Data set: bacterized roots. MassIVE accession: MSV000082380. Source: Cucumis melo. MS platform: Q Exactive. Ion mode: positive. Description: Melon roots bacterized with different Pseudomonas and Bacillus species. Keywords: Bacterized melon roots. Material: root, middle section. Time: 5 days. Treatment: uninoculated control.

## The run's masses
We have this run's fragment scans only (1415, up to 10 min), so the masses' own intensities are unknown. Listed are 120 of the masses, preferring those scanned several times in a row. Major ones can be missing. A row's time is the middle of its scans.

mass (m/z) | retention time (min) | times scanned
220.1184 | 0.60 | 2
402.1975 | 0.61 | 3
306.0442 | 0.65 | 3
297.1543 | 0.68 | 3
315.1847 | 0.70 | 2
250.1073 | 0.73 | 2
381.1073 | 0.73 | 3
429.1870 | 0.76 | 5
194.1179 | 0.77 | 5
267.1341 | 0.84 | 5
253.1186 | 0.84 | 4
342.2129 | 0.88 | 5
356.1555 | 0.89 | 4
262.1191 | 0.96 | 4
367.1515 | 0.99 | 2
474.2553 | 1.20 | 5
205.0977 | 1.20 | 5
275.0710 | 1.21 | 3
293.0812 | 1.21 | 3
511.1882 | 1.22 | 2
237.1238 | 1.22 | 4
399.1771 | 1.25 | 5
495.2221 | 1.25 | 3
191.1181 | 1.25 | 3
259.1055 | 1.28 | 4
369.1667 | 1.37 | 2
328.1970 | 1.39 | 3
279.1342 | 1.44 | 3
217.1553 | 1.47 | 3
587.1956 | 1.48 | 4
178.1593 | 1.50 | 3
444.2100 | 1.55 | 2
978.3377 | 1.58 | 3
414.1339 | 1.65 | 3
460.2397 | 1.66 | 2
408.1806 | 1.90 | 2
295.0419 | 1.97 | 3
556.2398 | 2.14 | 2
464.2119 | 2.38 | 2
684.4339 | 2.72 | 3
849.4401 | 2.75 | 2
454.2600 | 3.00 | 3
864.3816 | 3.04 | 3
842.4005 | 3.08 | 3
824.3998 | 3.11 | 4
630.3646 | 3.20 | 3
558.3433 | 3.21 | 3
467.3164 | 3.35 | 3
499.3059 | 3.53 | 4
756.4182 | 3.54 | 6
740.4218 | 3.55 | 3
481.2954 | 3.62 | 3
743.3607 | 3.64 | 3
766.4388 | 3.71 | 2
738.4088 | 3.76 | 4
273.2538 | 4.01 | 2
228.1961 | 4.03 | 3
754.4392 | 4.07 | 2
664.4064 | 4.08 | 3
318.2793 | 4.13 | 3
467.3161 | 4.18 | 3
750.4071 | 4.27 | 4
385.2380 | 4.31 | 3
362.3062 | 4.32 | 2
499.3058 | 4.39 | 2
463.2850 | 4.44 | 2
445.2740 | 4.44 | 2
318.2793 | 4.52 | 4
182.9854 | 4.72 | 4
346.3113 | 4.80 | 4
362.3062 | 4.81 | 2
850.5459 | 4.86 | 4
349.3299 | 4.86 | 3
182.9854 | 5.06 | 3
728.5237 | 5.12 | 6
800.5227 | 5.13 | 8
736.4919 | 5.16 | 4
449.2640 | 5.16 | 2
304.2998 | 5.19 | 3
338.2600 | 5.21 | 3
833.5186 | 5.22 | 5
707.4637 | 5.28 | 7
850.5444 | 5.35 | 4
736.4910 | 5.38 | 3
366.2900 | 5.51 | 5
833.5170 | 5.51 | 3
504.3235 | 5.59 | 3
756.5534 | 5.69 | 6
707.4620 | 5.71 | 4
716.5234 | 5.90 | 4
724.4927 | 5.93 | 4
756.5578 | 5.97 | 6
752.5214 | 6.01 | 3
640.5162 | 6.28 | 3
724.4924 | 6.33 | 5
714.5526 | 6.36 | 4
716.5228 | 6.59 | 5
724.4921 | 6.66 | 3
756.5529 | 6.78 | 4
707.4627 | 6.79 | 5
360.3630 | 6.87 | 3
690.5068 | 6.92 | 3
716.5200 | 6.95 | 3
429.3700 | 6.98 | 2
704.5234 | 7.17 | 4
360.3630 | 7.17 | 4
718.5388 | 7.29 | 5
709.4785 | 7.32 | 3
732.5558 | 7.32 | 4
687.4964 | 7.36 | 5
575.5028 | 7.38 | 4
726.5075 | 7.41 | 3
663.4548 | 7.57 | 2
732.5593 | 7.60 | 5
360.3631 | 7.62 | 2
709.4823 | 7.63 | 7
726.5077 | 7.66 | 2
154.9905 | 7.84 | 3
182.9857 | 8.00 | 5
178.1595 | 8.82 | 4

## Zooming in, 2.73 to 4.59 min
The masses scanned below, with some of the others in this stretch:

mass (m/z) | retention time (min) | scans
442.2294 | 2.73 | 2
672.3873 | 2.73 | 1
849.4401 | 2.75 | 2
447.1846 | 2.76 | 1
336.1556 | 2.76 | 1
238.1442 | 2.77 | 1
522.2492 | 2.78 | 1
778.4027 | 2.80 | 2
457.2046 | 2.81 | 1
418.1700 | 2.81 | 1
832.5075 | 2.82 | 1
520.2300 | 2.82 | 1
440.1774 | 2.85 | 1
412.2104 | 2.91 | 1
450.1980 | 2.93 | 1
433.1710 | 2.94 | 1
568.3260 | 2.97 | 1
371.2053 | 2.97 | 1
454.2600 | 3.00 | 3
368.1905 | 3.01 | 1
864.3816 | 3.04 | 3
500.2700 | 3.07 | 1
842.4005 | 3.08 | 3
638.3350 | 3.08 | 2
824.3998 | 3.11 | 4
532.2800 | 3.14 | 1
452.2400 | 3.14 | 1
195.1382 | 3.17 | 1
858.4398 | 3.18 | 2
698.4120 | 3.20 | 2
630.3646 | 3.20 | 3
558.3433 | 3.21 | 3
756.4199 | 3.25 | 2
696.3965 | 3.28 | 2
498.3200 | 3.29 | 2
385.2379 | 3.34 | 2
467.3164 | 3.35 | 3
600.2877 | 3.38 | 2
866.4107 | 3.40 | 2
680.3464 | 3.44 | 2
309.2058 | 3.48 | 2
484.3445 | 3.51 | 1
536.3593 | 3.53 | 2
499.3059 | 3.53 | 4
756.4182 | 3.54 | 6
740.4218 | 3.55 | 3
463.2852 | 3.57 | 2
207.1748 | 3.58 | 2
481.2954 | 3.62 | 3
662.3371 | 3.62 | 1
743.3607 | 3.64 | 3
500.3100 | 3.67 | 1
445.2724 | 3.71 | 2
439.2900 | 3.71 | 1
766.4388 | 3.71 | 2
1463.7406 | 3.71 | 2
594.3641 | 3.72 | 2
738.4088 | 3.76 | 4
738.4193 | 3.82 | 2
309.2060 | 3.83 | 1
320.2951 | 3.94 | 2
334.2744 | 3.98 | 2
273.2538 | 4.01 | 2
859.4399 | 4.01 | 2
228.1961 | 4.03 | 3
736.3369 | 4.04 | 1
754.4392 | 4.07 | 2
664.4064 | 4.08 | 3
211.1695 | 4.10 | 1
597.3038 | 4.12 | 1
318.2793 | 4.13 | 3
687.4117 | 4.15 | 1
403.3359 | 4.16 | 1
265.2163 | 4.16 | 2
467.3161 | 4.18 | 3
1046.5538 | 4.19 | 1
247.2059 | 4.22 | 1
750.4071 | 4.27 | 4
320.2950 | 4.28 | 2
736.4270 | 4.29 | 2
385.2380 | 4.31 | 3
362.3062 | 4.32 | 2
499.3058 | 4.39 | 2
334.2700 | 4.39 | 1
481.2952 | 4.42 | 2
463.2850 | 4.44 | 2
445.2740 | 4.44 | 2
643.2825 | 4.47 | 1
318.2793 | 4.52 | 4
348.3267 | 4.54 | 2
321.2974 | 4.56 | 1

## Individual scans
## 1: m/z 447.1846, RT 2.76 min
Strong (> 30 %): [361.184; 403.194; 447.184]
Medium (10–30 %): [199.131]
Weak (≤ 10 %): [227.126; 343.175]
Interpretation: Ion C18H32NaO11+, likely [M+Na]+ of C18H32O11; structure open. Confidence 0.95.
Fragment ions: 199.131 = C9H20NaO3+ | 227.126 = C10H20NaO4+ | 343.175 = C17H27O7+ | 361.184 = C15H30NaO8+ (C3H2O3 lost) | 403.194 = C17H32NaO9+ (CO2 lost) | 447.184 = C18H32NaO11+ (precursor)

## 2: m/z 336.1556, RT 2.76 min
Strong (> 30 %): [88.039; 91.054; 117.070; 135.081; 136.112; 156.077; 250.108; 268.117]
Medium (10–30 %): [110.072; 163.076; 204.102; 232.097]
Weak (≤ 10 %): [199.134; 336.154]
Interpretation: Best ion formula, uncertain: C16H22N3O5+. Confidence 0.60.
Fragment ions: 88.039 = C3H6NO2+ | 91.054 = C7H7+ | 110.072 = C5H8N3+ | 117.070 = C9H9+ | 135.081 = C9H11O+ | 136.112 = C9H14N+ | 156.077 = C6H10N3O2+ | 163.076 = C10H11O2+ | 199.134 = C11H19O3+ | 204.102 = C12H14NO2+ | 232.097 = C13H14NO3+ | 250.108 = C13H16NO4+ (C3H6N2O lost) | 336.154 = C16H22N3O5+ (precursor)

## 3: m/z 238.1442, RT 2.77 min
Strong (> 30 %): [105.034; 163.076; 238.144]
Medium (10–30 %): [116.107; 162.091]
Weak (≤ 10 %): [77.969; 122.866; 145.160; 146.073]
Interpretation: Ion C13H20NO3+, likely [M+H]+ of C13H19NO3; structure open. Confidence 0.97. Class: Benzene and substituted derivatives.
Ranked candidates for C13H19NO3 [M+H]+: N,N-bis(1-hydroxypropan-2-yl)benzamide, CC(CO)N(C(=O)c1ccccc1)C(C)CO: 19% | O=C(c1ccccc1)N(CCCO)CCCO (in silico): 4% | none of these: 77%
Fragment ions: 105.034 = C7H5O+ | 116.107 = C6H14NO+ | 162.091 = C10H12NO+ (C3H8O2 lost) | 163.076 = C10H11O2+ (C3H9NO lost) | 238.144 = C13H20NO3+ (precursor)

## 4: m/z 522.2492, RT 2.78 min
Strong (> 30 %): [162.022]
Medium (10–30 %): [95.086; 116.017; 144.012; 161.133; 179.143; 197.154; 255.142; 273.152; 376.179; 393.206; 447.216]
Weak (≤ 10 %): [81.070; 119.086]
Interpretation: Ion C22H40N3O9S+, likely [M+H]+ of C22H39N3O9S; structure open. Confidence 0.99. Class: Carboxylic acids and derivatives.
Ranked candidates for C22H39N3O9S [M+H]+: NC(CCC(=O)NC(CSC(CCCCCCCCCO)CC(=O)O)C(=O)NCC(=O)O)C(=O)O (in silico): 17% | none of these: 83%
Fragment ions: 81.070 = C6H9+ | 95.086 = C7H11+ | 116.017 = C4H6NOS+ | 119.086 = C9H11+ | 144.012 = C5H6NO2S+ | 161.133 = C12H17+ | 162.022 = C5H8NO3S+ | 179.143 = C12H19O+ | 197.154 = C12H21O2+ | 255.142 = C14H23O2S+ | 273.152 = C14H25O3S+ | 376.179 = C17H30NO6S+ | 393.206 = C17H33N2O6S+ | 447.216 = C20H35N2O7S+ (C2H5NO2 lost)

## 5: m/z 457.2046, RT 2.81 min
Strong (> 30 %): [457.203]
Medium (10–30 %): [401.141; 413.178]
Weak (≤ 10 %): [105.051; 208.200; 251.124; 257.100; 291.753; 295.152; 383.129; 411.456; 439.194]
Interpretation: Precursor loses C4H8 to 401.141, C6H10O5 to 295.152. No formula scored well. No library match.

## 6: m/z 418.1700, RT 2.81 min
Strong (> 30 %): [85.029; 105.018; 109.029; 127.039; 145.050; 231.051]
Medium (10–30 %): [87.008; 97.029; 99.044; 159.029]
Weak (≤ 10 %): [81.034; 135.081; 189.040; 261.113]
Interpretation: Ion C18H28NO10+, likely [M+NH4]+ of C18H24O10; structure open. Confidence 0.98.
Fragment ions: 81.034 = C5H5O+ | 85.029 = C4H5O2+ | 87.008 = C3H3O3+ | 97.029 = C5H5O2+ | 99.044 = C5H7O2+ | 105.018 = C3H5O4+ | 109.029 = C6H5O2+ | 127.039 = C6H7O3+ | 135.081 = C9H11O+ | 145.050 = C6H9O4+ | 159.029 = C6H7O5+ | 189.040 = C7H9O6+ | 231.051 = C9H11O7+ | 261.113 = C15H17O4+

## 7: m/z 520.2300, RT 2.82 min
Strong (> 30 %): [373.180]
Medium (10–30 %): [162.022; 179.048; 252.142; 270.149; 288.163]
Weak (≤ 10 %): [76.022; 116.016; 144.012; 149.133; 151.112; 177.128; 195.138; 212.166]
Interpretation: Ion C22H38N3O9S+, likely [M+H]+ of C22H37N3O9S; structure open. Confidence 0.92. Class: Carboxylic acids and derivatives.
Fragment ions: 76.022 = C2H6NS+ | 116.016 = C4H6NOS+ | 149.133 = C11H17+ | 151.112 = C10H15O+ | 162.022 = C5H8NO3S+ | 177.128 = C12H17O+ | 179.048 = C5H11N2O3S+ | 195.138 = C12H19O2+ | 252.142 = C14H22NOS+ | 288.163 = C14H26NO3S+ | 373.180 = C17H29N2O5S+

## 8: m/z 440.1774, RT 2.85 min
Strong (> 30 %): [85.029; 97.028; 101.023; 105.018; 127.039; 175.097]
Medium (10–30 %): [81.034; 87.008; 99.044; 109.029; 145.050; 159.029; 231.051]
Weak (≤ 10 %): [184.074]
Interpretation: Best ion formula, uncertain: C17H30NO12+. Confidence 0.71.
Fragment ions: 81.034 = C5H5O+ | 85.029 = C4H5O2+ | 87.008 = C3H3O3+ | 97.028 = C5H5O2+ | 99.044 = C5H7O2+ | 101.023 = C4H5O3+ | 105.018 = C3H5O4+ | 109.029 = C6H5O2+ | 127.039 = C6H7O3+ | 145.050 = C6H9O4+ | 159.029 = C6H7O5+ | 175.097 = C8H15O4+ | 231.051 = C9H11O7+

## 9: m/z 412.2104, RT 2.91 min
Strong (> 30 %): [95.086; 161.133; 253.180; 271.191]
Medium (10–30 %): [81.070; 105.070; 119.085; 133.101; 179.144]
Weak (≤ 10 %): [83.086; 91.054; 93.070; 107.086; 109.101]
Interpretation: Precursor loses C2H8NO4P to 271.191. Small ions: 161.133 C12H17+, 133.101 C10H13+, 119.085 C9H11+, 107.086 C8H11+, 105.070 C8H9+, 95.086 C7H11+, 81.070 C6H9+. Tentative formulas, best first: C17H35NO8P+, score 0.10. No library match.

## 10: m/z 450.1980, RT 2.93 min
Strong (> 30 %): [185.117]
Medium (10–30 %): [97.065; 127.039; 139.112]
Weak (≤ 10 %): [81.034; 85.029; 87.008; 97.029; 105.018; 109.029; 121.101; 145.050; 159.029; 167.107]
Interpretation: Ion C19H32NO11+, likely [M+NH4]+ of C19H28O11; structure open. Confidence 0.99.
Fragment ions: 85.029 = C4H5O2+ | 97.029 = C5H5O2+ | 97.065 = C6H9O+ | 105.018 = C3H5O4+ | 109.029 = C6H5O2+ | 127.039 = C6H7O3+ | 139.112 = C9H15O+ | 167.107 = C10H15O2+ | 185.117 = C10H17O3+

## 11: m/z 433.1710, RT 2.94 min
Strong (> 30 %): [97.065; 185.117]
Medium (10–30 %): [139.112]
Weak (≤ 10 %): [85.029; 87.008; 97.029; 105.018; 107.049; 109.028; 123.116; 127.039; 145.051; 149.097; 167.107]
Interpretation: Elutes with scan 10, and together they fit one molecule, C19H28O11, as [M+NH4]+ there and [M+H]+ here. That would make the ion C19H29O11+.
Fragment ions: 97.029 = C5H5O2+ | 97.065 = C6H9O+ | 127.039 = C6H7O3+ | 139.112 = C9H15O+ | 185.117 = C10H17O3+

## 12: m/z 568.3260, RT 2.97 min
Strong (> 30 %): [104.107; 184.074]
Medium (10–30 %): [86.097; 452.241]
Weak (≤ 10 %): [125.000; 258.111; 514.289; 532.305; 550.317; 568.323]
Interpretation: A weak lead: PC 18:1;O2, C26H50NO10P, [M+H]+. Confidence 0.83.
Fragment ions: 86.097 = C5H12N+ | 104.107 = C5H14NO+ | 125.000 = C2H6O4P+ | 184.074 = C5H15NO4P+ | 452.241 = C20H39NO8P+ | 532.305 = C26H47NO8P+ (2 H2O lost) | 550.317 = C26H49NO9P+ (H2O lost) | 568.323 = C26H51NO10P+ (precursor)

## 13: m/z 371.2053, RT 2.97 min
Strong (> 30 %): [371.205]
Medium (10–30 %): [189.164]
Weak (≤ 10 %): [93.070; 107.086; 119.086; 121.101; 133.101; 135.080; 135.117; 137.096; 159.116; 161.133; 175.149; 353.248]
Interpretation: Small ions: 161.133 C12H17+, 137.096 C9H13O+, 135.117 C10H15+, 133.101 C10H13+, 121.101 C9H13+, 119.086 C9H11+, 107.086 C8H11+, 93.070 C7H9+. No formula scored well. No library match.

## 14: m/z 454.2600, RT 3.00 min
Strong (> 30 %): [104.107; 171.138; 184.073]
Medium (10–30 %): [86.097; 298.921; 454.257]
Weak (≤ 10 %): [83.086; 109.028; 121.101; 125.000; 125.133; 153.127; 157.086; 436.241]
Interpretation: Ion C20H41NO8P+, likely [M+H]+ of C20H40NO8P; structure open. Confidence 0.92.
Fragment ions: 86.097 = C5H12N+ | 104.107 = C5H14NO+ | 125.000 = C2H6O4P+ | 125.133 = C9H17+ | 171.138 = C10H19O2+ | 184.073 = C5H15NO4P+ | 454.257 = C20H41NO8P+ (precursor)

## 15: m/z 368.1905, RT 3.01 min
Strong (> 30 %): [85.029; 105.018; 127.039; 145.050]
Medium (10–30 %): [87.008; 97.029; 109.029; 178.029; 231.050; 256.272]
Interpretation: Ion C15H30NO9+, likely [M+NH4]+ of C15H26O9; structure open. Confidence 0.97. Class: Fatty Acyls.
Ranked candidates for C15H26O9 [M+NH4]+: CCCCCCOC1OC(COC(=O)CC(=O)O)C(O)C(O)C1O (in silico): 18% | none of these: 82%
Fragment ions: 85.029 = C4H5O2+ | 87.008 = C3H3O3+ | 97.029 = C5H5O2+ | 105.018 = C3H5O4+ | 109.029 = C6H5O2+ | 127.039 = C6H7O3+ | 145.050 = C6H9O4+

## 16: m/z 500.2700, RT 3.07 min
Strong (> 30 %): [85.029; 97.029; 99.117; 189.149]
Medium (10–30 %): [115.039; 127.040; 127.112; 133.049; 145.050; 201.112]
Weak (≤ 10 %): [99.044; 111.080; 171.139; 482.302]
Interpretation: Ion C21H42NO12+, likely [M+NH4]+ of C21H38O12; structure open. Confidence 0.90. Class: Fatty Acyls.
Fragment ions: 85.029 = C4H5O2+ | 97.029 = C5H5O2+ | 99.044 = C5H7O2+ | 99.117 = C7H15+ | 111.080 = C7H11O+ | 115.039 = C5H7O3+ | 127.040 = C6H7O3+ | 127.112 = C8H15O+ | 133.049 = C5H9O4+ | 145.050 = C6H9O4+ | 171.139 = C10H19O2+ | 189.149 = C10H21O3+ | 201.112 = C10H17O4+

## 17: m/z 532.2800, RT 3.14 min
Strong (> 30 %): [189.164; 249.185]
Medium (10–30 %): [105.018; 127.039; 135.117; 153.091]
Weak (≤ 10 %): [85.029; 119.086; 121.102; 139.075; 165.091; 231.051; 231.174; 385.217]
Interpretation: Small ions: 135.117 C10H15+, 127.039 C6H7O3+, 121.102 C9H13+, 119.086 C9H11+, 105.018 C3H5O4+, 85.029 C4H5O2+. No formula scored well. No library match.

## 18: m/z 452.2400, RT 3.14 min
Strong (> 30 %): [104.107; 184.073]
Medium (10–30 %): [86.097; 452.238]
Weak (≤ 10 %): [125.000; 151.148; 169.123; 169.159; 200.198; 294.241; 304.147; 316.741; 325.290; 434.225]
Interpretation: Ion C20H39NO8P+, likely [M+H]+ of C20H38NO8P; structure open. Confidence 0.83. Class: Glycerophospholipids.
Fragment ions: 86.097 = C5H12N+ | 104.107 = C5H14NO+ | 125.000 = C2H6O4P+ | 151.148 = C11H19+ | 169.159 = C11H21O+ | 184.073 = C5H15NO4P+ | 452.238 = C20H39NO8P+ (precursor)

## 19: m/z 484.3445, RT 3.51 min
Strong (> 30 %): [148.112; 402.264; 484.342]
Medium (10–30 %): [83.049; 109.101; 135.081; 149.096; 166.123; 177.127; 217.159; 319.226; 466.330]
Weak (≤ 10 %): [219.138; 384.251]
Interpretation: Best ion formula, uncertain: C30H46NO4+. Confidence 0.61.
Fragment ions: 83.049 = C5H7O+ | 109.101 = C8H13+ | 135.081 = C9H11O+ | 148.112 = C10H14N+ | 149.096 = C10H13O+ | 166.123 = C10H16NO+ | 177.127 = C12H17O+ | 217.159 = C15H21O+ | 219.138 = C14H19O2+ | 319.226 = C20H31O3+ | 402.264 = C24H36NO4+ (C6H10 lost) | 466.330 = C30H44NO3+ (H2O lost) | 484.342 = C30H46NO4+ (precursor)

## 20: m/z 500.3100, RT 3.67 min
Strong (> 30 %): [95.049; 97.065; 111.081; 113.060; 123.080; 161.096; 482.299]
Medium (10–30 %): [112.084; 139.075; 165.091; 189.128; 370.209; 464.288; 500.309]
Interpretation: Composition C30H43O6+; not identified further. Confidence 0.95. Class: Steroids and steroid derivatives. The selected precursor is its M+1 isotope peak.

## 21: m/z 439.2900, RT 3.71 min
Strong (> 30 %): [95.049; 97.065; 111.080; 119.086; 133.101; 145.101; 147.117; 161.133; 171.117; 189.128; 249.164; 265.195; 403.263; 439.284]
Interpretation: Small ions: 171.117 C13H15+, 161.133 C12H17+, 147.117 C11H15+, 145.101 C11H13+, 133.101 C10H13+, 119.086 C9H11+, 111.080 C7H11O+, 97.065 C6H9O+, 95.049 C6H7O+. No formula scored well. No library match.

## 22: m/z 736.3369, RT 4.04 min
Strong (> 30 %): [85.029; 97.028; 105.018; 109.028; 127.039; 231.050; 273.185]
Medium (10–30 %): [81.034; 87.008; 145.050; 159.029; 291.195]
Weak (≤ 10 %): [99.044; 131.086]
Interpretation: Small ions: 131.086 C10H11+, 127.039 C6H7O3+, 109.028 C6H5O2+, 105.018 C3H5O4+, 97.028 C5H5O2+, 87.008 C3H3O3+, 85.029 C4H5O2+, 81.034 C5H5O+. Tentative formulas, best first: C33H54NO17+, score 0.15. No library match.

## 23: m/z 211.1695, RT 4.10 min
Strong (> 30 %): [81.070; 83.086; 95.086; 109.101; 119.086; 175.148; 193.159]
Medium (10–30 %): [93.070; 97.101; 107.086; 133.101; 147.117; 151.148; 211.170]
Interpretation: Composition C13H23O2+; not identified further. Confidence 1.00.
Fragment ions: 81.070 = C6H9+ | 83.086 = C6H11+ | 93.070 = C7H9+ | 95.086 = C7H11+ | 97.101 = C7H13+ | 107.086 = C8H11+ | 109.101 = C8H13+ | 133.101 = C10H13+ | 147.117 = C11H15+ | 151.148 = C11H19+ (C2H4O2 lost) | 175.148 = C13H19+ (2 H2O lost) | 193.159 = C13H21O+ (H2O lost) | 211.170 = C13H23O2+ (precursor)

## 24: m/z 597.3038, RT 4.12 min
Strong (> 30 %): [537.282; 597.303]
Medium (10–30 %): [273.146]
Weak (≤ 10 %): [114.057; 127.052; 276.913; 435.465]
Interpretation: Ion C32H46NaO9+, likely [M+Na]+ of C32H46O9; structure open. Confidence 0.92.
Ranked candidates for C32H46O9 [M+Na]+: Cucurbitacin A, CC(=O)OC(C)(C)C=CC(=O)C(C)(O)C1C(O)CC2(C)C3CC=C4C(CC(O)C(=O)C4(C)C)C3(CO)C(=O)CC12C: 49% | 7beta-hydroxycucurbitacin B, CC(=O)OC(C)(C)C=CC(=O)C(C)(O)C1C(O)CC2(C)C3C(O)C=C4C(CC(O)C(=O)C4(C)C)C3(C)C(=O)CC12C: 6% | CC(=O)OC(C)(C)C=CC(=O)C(C)(O)C1C(O)CC2(C)C3CC=C4C(CC(=O)C(O)C4(C)C)C3(CO)C(=O)CC12C: 4% | none of these: 41%
Fragment ions: 273.146 = C15H22NaO3+ | 537.282 = C30H42NaO7+ (C2H4O2 lost) | 597.303 = C32H46NaO9+ (precursor)

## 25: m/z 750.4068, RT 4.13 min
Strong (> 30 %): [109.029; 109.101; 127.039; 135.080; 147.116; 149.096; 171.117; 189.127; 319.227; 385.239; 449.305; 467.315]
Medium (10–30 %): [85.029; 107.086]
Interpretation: Ion C39H60NO13+, likely [M+NH4]+ of C39H56O13; structure open. Confidence 0.97. Class: Steroids and steroid derivatives.
Ranked candidates for C39H56O13 [M+NH4]+: CC(C)=CC1CC(C)(O)C2C(CC3(C)C4CC=C5C(CC(OC6OC(COC(=O)CC(=O)O)C(O)C(O)C6O)C(=O)C5(C)C)C4(C)C(=O)CC23C)O1 (in silico): 19% | none of these: 81%
Fragment ions: 85.029 = C4H5O2+ | 107.086 = C8H11+ | 109.029 = C6H5O2+ | 109.101 = C8H13+ | 127.039 = C6H7O3+ | 135.080 = C9H11O+ | 147.116 = C11H15+ | 149.096 = C10H13O+ | 171.117 = C13H15+ | 189.127 = C13H17O+ | 319.227 = C20H31O3+ | 385.239 = C24H33O4+ | 449.305 = C30H41O3+ | 467.315 = C30H43O4+

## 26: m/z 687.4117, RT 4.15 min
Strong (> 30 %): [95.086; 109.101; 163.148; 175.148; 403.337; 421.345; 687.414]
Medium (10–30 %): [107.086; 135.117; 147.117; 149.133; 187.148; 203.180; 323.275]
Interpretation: Composition C39H59O10+; not identified further. Confidence 0.94.
Fragment ions: 95.086 = C7H11+ | 107.086 = C8H11+ | 109.101 = C8H13+ | 135.117 = C10H15+ | 147.117 = C11H15+ | 149.133 = C11H17+ | 163.148 = C12H19+ | 175.148 = C13H19+ | 187.148 = C14H19+ | 203.180 = C15H23+ | 403.337 = C30H43+ | 421.345 = C30H45O+ | 687.414 = C39H59O10+ (precursor)

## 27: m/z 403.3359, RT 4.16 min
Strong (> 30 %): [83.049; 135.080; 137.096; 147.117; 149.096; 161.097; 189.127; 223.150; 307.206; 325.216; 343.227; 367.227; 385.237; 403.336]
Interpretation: Small ions: 149.096 C10H13O+, 147.117 C11H15+, 137.096 C9H13O+, 83.049 C5H7O+. No formula scored well. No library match.

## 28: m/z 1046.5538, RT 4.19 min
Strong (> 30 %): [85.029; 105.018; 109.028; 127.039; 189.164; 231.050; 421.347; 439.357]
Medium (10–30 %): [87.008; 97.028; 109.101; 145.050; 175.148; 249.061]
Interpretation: Ion C51H84NO21+, likely [M+NH4]+ of C51H80O21; structure open. Confidence 0.99.
Fragment ions: 85.029 = C4H5O2+ | 87.008 = C3H3O3+ | 97.028 = C5H5O2+ | 105.018 = C3H5O4+ | 109.028 = C6H5O2+ | 109.101 = C8H13+ | 127.039 = C6H7O3+ | 145.050 = C6H9O4+ | 175.148 = C13H19+ | 189.164 = C14H21+ | 231.050 = C9H11O7+ | 249.061 = C9H13O8+ | 421.347 = C30H45O+ | 439.357 = C30H47O2+

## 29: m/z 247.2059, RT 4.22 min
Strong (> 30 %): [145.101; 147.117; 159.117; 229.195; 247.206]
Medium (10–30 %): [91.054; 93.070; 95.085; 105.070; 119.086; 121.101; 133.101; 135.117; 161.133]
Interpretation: Level 3: related to the [M+H-H2O]+ ion of Androsterone, CC12CCC3C(CCC4CC(O)CCC43C)C1CCC2=O, with -C2H2 (-26.0157 Da). (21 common, 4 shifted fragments) Ion formula C17H27O+. The scaffold is a hypothesis.
Fragment ions: 91.054 = C7H7+ | 93.070 = C7H9+ | 95.085 = C7H11+ | 105.070 = C8H9+ | 119.086 = C9H11+ | 121.101 = C9H13+ | 133.101 = C10H13+ | 135.117 = C10H15+ | 145.101 = C11H13+ | 147.117 = C11H15+ | 159.117 = C12H15+ (C5H12O lost) | 161.133 = C12H17+ (C5H10O lost) | 229.195 = C17H25+ (H2O lost) | 247.206 = C17H27O+ (precursor)

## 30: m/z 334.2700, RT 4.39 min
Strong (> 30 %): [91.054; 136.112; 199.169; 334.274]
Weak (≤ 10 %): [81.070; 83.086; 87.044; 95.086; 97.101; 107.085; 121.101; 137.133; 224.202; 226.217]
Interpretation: Tentative formulas, best first: C16H36N3O4+, score 0.63. Assuming C16H36N3O4+: fragments: 226.217 C14H28NO+, 224.202 C14H26NO+, 199.169 C12H23O2+, 137.133 C10H17+, 136.112 C9H14N+, 121.101 C9H13+, 107.085 C8H11+, 97.101 C7H13+, 95.086 C7H11+, 91.054 C7H7+, 87.044 C4H7O2+, 83.086 C6H11+, 81.070 C6H9+. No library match.

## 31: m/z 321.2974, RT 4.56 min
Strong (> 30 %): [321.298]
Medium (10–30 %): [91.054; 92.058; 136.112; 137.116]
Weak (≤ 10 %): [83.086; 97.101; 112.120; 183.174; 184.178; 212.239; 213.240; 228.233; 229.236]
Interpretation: Small ions: 97.101 C7H13+, 91.054 C7H7+, 83.086 C6H11+. No formula scored well. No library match.

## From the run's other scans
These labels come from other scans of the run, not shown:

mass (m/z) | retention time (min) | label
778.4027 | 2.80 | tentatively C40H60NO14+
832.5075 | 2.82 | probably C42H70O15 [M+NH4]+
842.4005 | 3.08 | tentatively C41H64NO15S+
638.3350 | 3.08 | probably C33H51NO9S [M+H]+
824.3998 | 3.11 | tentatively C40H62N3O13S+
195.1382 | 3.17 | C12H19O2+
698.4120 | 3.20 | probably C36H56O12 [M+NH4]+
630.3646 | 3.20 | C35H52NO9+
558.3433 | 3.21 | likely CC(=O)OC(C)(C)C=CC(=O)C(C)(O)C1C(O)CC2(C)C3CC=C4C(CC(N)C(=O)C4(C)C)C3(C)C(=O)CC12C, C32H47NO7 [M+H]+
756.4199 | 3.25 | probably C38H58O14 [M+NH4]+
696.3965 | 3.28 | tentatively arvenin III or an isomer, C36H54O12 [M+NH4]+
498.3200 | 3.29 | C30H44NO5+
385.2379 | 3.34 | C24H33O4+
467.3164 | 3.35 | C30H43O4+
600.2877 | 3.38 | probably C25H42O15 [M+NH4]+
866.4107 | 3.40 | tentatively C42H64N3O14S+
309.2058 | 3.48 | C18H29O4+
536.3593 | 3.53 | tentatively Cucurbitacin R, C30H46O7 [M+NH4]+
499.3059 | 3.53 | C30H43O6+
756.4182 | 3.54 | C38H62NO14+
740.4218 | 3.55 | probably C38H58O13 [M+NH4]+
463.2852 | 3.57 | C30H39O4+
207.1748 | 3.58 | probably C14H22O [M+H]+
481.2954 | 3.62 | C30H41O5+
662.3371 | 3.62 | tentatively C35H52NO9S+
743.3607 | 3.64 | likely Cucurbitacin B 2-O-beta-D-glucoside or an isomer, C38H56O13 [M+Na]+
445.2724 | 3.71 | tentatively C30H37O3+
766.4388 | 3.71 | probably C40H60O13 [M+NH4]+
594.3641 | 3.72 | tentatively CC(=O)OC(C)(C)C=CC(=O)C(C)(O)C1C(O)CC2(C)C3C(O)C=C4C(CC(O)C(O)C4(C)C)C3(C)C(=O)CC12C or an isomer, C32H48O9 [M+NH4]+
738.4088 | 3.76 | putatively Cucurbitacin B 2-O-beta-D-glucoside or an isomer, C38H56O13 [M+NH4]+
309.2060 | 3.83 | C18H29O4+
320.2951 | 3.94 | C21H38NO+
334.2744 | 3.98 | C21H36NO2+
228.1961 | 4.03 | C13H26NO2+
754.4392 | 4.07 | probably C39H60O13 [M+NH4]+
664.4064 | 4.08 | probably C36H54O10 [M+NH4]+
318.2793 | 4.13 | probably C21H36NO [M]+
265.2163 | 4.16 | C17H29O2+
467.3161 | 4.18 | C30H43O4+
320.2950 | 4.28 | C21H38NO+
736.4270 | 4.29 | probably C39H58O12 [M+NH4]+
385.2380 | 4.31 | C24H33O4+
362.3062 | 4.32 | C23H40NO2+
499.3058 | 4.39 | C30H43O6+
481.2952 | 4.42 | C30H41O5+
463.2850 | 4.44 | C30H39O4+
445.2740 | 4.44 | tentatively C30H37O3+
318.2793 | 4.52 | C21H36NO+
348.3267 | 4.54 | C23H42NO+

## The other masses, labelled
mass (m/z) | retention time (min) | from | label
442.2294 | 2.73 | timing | probably [M+NH4]+ of the molecule that gives 447.1846 (C18H32O11)
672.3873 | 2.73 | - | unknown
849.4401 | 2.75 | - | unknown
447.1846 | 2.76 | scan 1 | probably C18H32O11 [M+Na]+
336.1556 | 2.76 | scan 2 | tentatively C16H22N3O5+
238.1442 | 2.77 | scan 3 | probably C13H19NO3 [M+H]+
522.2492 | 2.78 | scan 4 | probably C22H39N3O9S [M+H]+
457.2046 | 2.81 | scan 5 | unknown
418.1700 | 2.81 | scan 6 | probably C18H24O10 [M+NH4]+
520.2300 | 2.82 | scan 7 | probably C22H37N3O9S [M+H]+
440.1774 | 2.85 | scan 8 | tentatively C17H30NO12+
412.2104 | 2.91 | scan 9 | unknown
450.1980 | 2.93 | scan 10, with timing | probably [M+NH4]+ of the molecule that gives 433.1710 (C19H28O11)
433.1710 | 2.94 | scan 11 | probably C19H28O11 [M+H]+
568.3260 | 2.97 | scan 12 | tentatively PC 18:1;O2, C26H50NO10P [M+H]+
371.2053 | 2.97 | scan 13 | unknown
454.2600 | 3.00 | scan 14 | probably C20H40NO8P [M+H]+
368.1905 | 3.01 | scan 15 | probably C15H26O9 [M+NH4]+
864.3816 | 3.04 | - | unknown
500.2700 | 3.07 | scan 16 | probably C21H38O12 [M+NH4]+
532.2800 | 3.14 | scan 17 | unknown
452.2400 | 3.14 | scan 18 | probably C20H38NO8P [M+H]+
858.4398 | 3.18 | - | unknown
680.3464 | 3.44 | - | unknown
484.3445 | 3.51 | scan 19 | tentatively C30H46NO4+
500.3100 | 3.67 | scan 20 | perhaps an isotope peak of C30H43O6+
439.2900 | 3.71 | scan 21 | unknown
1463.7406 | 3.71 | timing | probably [2M+Na]+ of the molecule that gives 738.4088 (putatively Cucurbitacin B 2-O-beta-D-glucoside or an isomer)
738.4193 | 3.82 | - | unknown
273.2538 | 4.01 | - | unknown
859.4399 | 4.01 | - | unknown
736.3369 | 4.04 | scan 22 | unknown
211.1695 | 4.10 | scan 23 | C13H23O2+
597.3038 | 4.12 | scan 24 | probably C32H46O9 [M+Na]+
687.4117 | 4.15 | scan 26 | C39H59O10+
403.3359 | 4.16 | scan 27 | unknown
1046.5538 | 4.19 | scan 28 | probably C51H80O21 [M+NH4]+
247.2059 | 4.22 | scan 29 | C17H27O+
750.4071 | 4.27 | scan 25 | probably C39H56O13 [M+NH4]+
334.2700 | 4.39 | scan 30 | unknown
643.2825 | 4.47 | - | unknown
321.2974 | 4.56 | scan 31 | unknown

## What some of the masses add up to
- At 2.76 min, 2 masses probably come from one molecule, C18H32O11: 447.1846 [M+Na]+ and 442.2294 [M+NH4]+.
- At 2.94 min, 2 masses probably come from one molecule, C19H28O11: 433.1710 [M+H]+ and 450.1980 [M+NH4]+.
- At 3.76 min, 2 masses probably come from one molecule, putatively Cucurbitacin B 2-O-beta-D-glucoside or an isomer (C38H56O13): 738.4088 [M+NH4]+ and 1463.7406 [2M+Na]+.